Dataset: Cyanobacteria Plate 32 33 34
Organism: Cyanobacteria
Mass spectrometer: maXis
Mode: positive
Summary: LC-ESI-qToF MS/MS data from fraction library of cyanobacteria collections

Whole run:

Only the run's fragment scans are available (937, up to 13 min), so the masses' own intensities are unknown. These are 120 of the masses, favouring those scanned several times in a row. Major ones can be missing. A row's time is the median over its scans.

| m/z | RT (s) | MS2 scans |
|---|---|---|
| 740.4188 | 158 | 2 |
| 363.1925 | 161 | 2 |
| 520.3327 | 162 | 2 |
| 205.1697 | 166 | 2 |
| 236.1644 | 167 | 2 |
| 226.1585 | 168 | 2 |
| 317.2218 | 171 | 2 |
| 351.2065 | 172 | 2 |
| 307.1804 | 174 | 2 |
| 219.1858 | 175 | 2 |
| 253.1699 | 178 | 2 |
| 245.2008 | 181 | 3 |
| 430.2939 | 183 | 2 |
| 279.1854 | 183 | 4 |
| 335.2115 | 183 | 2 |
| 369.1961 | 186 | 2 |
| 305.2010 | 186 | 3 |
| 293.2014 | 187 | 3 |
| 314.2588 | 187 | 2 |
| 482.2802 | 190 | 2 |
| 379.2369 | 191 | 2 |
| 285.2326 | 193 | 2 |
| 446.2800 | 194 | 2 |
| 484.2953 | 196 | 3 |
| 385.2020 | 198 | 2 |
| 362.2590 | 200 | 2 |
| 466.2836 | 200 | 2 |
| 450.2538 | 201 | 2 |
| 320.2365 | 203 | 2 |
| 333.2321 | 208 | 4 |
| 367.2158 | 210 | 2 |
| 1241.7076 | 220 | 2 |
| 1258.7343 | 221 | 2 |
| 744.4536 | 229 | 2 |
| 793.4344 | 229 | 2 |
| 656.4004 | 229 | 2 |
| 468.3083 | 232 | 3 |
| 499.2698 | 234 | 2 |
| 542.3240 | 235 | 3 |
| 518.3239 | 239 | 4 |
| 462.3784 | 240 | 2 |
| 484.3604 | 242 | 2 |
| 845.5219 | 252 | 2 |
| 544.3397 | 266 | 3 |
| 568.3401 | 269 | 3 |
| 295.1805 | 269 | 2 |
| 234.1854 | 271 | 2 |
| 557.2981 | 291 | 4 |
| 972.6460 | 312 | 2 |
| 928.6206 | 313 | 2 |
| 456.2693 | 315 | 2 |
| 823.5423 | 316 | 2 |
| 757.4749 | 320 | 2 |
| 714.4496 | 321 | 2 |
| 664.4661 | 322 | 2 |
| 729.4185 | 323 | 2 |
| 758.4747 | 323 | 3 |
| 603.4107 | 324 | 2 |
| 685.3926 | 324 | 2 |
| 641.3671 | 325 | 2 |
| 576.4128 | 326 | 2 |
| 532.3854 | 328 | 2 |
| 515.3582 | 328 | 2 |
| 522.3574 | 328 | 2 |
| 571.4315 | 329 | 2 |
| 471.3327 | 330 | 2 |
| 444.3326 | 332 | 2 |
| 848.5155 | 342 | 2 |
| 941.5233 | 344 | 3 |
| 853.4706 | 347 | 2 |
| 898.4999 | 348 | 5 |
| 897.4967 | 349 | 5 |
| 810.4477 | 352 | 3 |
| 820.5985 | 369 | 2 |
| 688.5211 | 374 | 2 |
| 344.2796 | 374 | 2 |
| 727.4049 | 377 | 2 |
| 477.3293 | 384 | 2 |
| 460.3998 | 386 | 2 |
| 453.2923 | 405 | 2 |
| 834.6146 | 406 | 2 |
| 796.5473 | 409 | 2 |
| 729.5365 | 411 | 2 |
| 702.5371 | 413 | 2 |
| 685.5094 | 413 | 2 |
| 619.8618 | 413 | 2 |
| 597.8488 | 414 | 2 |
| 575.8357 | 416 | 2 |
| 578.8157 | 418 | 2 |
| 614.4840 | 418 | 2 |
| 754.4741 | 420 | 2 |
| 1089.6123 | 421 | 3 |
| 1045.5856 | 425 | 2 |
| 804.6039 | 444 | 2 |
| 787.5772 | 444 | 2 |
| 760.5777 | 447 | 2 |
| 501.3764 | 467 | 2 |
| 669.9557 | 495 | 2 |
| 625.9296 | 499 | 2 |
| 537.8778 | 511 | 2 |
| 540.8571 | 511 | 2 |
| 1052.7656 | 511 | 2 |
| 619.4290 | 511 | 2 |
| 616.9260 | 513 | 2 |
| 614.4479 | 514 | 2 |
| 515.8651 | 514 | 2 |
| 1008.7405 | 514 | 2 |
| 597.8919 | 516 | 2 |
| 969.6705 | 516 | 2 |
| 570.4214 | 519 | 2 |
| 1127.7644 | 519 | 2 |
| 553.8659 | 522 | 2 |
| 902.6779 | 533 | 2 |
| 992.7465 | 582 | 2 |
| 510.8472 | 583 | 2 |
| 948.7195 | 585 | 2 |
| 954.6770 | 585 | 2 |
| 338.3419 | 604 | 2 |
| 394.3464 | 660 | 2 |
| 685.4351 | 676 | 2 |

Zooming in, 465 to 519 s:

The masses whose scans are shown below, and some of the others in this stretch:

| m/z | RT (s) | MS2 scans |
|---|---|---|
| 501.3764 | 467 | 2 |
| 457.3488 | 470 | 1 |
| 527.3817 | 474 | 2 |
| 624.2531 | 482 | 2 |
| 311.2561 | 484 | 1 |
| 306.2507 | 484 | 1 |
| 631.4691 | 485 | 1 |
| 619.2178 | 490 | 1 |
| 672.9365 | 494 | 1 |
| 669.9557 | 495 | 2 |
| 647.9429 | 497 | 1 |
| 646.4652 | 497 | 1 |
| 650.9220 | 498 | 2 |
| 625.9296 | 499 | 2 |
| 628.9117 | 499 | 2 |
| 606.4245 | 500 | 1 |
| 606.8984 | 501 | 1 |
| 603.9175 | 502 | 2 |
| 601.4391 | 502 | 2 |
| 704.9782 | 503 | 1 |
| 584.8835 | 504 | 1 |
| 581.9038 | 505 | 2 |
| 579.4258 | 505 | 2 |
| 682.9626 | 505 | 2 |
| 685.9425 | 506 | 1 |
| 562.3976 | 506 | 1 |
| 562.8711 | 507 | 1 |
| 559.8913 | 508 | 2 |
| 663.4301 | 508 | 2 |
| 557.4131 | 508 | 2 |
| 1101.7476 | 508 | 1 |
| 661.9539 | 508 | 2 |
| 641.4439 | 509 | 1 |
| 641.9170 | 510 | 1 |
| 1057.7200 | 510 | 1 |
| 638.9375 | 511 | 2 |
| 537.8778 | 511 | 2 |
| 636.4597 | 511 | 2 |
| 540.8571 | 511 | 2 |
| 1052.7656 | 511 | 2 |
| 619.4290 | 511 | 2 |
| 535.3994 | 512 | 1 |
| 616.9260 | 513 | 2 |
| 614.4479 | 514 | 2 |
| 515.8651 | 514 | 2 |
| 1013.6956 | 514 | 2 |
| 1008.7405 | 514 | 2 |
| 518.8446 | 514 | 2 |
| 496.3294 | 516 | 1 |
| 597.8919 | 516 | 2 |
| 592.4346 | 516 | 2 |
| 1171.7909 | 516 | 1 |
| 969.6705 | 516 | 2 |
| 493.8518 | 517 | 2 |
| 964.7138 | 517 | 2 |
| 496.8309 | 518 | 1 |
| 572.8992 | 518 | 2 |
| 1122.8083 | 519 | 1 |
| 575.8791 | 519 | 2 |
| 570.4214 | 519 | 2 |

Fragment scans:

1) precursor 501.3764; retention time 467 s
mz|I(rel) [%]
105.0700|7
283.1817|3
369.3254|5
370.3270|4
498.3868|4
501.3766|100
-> Best ion formula, uncertain: C26H54NaO7+. This ion alone may not settle the call.

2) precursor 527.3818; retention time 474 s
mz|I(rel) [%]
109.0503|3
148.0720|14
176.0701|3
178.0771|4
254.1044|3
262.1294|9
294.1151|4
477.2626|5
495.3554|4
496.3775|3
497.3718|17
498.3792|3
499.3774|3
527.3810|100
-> Precursor loses CH2O to 497.3718, CH4O to 495.3554.

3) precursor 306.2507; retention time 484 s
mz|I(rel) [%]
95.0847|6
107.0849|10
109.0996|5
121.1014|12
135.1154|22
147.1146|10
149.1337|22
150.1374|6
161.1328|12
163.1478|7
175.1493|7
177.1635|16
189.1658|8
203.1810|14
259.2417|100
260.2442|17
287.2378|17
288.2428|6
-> A weak lead: FA 20:4, C20H32O2, [M+H]+. The selected precursor is its M+1 isotope peak.

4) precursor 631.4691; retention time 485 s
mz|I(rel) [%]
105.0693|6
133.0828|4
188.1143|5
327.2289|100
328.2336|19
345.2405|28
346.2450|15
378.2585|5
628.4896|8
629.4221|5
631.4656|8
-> Best ion formula, uncertain: C40H64NaO4+.
Peak assignments: 631.4656: precursor | 327.2289: C20H32NaO2+ | 105.0693: C8H9+

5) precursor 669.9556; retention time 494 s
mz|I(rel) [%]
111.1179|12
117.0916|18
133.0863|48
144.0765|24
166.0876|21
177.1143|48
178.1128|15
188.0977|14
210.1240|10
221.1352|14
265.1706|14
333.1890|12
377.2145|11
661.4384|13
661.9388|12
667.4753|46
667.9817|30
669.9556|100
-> Fragments with one fitting formula: 133.0863 C6H13O3+, 117.0916 C6H13O2+.

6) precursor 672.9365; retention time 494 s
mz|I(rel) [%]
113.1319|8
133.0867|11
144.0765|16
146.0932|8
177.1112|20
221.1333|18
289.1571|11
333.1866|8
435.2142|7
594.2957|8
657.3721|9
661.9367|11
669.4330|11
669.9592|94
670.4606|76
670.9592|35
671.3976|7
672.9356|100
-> Fragments with one fitting formula: 133.0867 C6H13O3+, 113.1319 C8H17+.

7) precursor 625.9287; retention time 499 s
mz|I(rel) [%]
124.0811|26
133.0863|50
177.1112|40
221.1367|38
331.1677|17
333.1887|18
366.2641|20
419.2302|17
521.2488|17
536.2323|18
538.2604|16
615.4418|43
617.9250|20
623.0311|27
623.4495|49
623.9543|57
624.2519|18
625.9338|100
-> Fragments with one fitting formula: 133.0863 C6H13O3+.

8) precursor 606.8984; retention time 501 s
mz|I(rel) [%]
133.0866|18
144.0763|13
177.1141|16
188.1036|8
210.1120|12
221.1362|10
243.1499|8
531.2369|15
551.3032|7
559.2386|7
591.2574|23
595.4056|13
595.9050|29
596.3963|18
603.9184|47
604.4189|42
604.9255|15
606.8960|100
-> Fragments with one fitting formula: 144.0763 C5H10N3O2+, 133.0866 C6H13O3+.

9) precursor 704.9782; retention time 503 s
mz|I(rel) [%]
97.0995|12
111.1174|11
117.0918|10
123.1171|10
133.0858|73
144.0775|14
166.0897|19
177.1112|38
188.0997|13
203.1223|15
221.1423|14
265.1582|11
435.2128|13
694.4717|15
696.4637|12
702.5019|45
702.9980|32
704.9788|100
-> Fragments with one fitting formula: 123.1171 C9H15+, 117.0918 C6H13O2+, 111.1174 C8H15+.

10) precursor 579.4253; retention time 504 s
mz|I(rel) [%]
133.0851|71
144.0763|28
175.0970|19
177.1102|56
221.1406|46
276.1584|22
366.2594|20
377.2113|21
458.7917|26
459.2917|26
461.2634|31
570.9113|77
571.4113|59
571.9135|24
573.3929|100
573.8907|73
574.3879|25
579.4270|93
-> Fragments with one fitting formula: 144.0763 C5H10N3O2+.

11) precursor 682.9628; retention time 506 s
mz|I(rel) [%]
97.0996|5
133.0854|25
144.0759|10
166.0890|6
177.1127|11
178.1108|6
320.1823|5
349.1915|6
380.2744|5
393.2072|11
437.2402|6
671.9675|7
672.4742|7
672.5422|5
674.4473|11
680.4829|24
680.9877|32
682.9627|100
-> Fragments with one fitting formula: 144.0759 C5H10N3O2+.

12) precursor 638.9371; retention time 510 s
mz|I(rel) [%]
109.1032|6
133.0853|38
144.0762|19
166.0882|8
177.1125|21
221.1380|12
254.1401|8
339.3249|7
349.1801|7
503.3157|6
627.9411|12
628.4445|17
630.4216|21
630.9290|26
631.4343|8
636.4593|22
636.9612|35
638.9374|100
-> Fragments with one fitting formula: 144.0762 C5H10N3O2+.

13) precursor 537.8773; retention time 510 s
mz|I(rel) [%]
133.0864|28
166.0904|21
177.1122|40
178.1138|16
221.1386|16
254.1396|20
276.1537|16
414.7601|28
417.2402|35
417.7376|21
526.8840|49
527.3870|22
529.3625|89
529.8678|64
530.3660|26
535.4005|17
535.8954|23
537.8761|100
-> Fragments with one fitting formula: 133.0864 C6H13O3+.

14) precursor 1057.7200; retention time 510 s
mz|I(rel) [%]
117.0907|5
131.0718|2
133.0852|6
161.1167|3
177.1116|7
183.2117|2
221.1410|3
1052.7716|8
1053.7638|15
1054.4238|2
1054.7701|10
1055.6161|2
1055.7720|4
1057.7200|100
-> Best ion formula, uncertain: C52H106NaO19+. This ion alone may not settle the call.

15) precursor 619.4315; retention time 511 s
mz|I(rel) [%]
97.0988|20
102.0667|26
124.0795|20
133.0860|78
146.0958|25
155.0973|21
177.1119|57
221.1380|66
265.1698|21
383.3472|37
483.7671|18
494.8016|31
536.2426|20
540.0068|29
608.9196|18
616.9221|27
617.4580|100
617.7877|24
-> Fragments with one fitting formula: 146.0958 C10H12N+.

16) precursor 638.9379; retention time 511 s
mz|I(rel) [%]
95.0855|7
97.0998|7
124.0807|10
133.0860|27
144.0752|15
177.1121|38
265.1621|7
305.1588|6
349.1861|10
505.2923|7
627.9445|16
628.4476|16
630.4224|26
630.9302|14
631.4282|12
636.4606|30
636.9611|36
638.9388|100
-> Fragments with one fitting formula: 95.0855 C7H11+.

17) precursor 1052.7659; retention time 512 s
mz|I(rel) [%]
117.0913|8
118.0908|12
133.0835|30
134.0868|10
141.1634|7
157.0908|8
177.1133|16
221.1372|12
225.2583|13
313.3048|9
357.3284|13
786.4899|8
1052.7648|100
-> Best ion formula, uncertain: C52H110NO19+. A better scan would help confirm this.

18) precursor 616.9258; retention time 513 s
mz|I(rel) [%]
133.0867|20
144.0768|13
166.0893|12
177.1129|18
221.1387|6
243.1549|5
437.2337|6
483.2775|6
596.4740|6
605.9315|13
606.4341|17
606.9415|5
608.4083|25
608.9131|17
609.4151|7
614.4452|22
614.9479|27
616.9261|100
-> Fragments with one fitting formula: 133.0867 C6H13O3+.

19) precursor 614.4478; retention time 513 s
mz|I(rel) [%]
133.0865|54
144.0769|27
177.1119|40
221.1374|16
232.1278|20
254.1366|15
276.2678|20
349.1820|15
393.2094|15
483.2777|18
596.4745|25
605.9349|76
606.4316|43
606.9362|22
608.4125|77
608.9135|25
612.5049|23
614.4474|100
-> Fragments with one fitting formula: 133.0865 C6H13O3+.

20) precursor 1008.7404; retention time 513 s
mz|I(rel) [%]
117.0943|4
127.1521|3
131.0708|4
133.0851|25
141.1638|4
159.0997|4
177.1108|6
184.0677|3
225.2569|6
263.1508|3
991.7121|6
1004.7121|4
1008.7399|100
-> Precursor loses NH3 to 991.7121. Fragments with one fitting formula: 141.1638 C10H21+, 131.0708 C6H11O3+.

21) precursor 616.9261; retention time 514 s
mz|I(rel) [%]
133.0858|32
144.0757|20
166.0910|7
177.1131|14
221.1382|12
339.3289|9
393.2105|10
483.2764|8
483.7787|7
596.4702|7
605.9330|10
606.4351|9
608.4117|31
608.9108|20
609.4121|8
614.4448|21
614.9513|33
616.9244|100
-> Fragments with one fitting formula: 144.0757 C5H10N3O2+.

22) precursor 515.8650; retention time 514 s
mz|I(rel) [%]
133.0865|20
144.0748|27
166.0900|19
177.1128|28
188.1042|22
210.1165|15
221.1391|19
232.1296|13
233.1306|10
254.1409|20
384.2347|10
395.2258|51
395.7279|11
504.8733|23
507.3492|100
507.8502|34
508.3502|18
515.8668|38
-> Fragments with one fitting formula: 133.0865 C6H13O3+.

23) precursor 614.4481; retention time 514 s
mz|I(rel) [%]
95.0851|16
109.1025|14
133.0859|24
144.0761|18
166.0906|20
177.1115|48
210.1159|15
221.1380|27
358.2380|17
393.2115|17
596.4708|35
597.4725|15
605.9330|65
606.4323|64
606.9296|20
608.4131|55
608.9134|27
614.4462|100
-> Fragments with one fitting formula: 144.0761 C5H10N3O2+, 95.0851 C7H11+.

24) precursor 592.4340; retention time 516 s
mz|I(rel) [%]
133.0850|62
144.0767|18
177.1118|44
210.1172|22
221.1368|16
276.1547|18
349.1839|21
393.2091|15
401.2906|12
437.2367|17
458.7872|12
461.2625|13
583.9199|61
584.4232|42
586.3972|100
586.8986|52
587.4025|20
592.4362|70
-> Not annotated.

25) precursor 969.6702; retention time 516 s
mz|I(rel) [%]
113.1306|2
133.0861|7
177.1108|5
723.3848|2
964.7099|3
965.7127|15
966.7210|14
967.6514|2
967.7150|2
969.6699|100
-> Best ion formula, uncertain: C48H98NaO17+. This ion alone may not settle the call.

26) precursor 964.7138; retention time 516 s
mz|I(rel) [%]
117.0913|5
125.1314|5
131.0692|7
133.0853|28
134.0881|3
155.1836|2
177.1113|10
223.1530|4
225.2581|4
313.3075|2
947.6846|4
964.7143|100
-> Ion C48H102NO17+, likely [M+NH4]+ of C48H98O17; structure open.
Structure candidates for C48H98O17 [M+NH4]+, most likely first: CCCCCCCCCCCCCCCCOCCOCCOCCOCCOCCOCCOCCOCCOCCOCCOCCOCCOCCOCCOCCOCCO 0.47 | other 0.53
Peak assignments: 964.7143: precursor | 947.6846: C48H99O17+ loss of NH3 | 225.2581: C16H33+ | 223.1530: C10H23O5+ | 133.0853: C6H13O3+ | 131.0692: C6H11O3+ | 125.1314: C9H17+ | 117.0913: C6H13O2+

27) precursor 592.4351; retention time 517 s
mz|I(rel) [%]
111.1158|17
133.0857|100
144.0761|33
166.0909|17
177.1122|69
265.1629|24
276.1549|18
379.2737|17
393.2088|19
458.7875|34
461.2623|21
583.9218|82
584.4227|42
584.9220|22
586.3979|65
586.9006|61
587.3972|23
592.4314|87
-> Fragments with one fitting formula: 144.0761 C5H10N3O2+, 111.1158 C8H15+.

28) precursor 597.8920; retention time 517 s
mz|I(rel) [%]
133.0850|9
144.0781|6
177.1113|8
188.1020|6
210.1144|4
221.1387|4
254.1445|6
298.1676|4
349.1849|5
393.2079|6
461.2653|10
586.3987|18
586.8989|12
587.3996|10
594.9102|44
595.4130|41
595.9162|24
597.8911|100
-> Unassigned.

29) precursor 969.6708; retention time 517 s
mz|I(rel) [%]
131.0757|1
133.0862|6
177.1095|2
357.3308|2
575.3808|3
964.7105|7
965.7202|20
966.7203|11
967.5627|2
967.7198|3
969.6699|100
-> Elutes with scan 26, and together they fit one molecule, C48H98O17, as [M+NH4]+ there and [M+Na]+ here. The ion is then C48H98NaO17+.

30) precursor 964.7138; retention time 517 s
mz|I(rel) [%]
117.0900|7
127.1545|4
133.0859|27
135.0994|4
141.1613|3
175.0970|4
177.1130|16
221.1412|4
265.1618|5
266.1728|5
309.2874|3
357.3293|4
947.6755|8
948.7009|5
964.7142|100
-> Best ion formula, uncertain: C48H102NO17+.
Structure candidates for C48H98O17 [M+NH4]+, most likely first: CCCCCCCCCCCCCCCCOCCOCCOCCOCCOCCOCCOCCOCCOCCOCCOCCOCCOCCOCCOCCOCCO 0.17 | other 0.83
Peak assignments: 964.7142: precursor | 221.1412: C13H19NO2+• | 175.0970: C8H15O4+ | 133.0859: C6H13O3+ | 117.0900: C6H13O2+

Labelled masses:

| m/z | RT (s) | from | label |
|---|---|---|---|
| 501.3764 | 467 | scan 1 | tentatively C26H54NaO7+ |
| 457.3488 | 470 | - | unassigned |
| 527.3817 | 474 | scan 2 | unassigned |
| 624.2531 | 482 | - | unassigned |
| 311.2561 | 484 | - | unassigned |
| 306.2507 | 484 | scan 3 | perhaps an isotope peak of C20H33O2+ |
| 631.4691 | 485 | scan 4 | tentatively C40H64NaO4+ |
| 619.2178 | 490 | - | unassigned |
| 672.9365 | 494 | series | likely an ethoxylated polymer, one of a series with steps of C2H4O |
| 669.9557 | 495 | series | likely an ethoxylated polymer, one of a series with steps of C2H4O |
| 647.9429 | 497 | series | likely an ethoxylated polymer, one of a series with steps of C2H4O |
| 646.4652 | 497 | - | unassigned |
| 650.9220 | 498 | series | likely an ethoxylated polymer, one of a series with steps of C2H4O |
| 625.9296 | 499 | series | likely an ethoxylated polymer, one of a series with steps of C2H4O |
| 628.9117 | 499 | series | likely an ethoxylated polymer, one of a series with steps of C2H4O |
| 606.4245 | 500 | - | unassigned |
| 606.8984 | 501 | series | likely an ethoxylated polymer, one of a series with steps of C2H4O |
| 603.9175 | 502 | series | likely an ethoxylated polymer, one of a series with steps of C2H4O |
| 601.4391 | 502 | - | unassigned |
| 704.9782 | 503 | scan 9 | unassigned |
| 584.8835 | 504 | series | likely an ethoxylated polymer, one of a series with steps of C2H4O |
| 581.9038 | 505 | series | likely an ethoxylated polymer, one of a series with steps of C2H4O |
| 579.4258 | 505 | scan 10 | unassigned |
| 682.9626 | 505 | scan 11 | unassigned |
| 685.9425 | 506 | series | likely an ethoxylated polymer, one of a series with steps of C2H4O |
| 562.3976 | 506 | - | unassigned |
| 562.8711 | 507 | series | likely an ethoxylated polymer, one of a series with steps of C2H4O |
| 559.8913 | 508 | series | likely an ethoxylated polymer, one of a series with steps of C2H4O |
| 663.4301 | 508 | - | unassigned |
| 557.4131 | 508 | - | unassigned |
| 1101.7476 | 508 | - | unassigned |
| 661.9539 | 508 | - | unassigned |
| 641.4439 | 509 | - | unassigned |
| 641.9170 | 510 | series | likely an ethoxylated polymer, one of a series with steps of C2H4O |
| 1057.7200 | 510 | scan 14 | tentatively C52H106NaO19+ |
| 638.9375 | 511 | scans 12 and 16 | unassigned |
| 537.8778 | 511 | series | likely an ethoxylated polymer, one of a series with steps of C2H4O |
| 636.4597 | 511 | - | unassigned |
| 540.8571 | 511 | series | likely an ethoxylated polymer, one of a series with steps of C2H4O |
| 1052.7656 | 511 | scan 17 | tentatively C52H110NO19+ |
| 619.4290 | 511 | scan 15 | unassigned |
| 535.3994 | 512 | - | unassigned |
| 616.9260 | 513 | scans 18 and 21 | unassigned |
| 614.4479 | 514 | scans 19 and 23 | unassigned |
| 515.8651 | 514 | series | likely an ethoxylated polymer, one of a series with steps of C2H4O |
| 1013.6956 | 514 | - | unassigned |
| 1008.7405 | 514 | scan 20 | unassigned |
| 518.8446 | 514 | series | likely an ethoxylated polymer, one of a series with steps of C2H4O |
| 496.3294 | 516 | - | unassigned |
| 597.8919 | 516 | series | likely an ethoxylated polymer, one of a series with steps of C2H4O |
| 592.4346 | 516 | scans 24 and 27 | unassigned |
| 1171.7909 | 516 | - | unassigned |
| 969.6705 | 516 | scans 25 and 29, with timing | probably [M+Na]+ of the molecule that gives 964.7138 (C48H98O17) |
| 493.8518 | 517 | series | likely an ethoxylated polymer, one of a series with steps of C2H4O |
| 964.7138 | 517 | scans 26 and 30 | probably C48H98O17 [M+NH4]+ |
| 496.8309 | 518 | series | likely an ethoxylated polymer, one of a series with steps of C2H4O |
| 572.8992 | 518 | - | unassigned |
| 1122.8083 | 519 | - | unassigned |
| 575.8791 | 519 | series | likely an ethoxylated polymer, one of a series with steps of C2H4O |
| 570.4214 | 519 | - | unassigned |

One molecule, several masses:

- At 517 s, 2 masses probably come from one molecule, C48H98O17: 964.7138 [M+NH4]+ and 969.6705 [M+Na]+.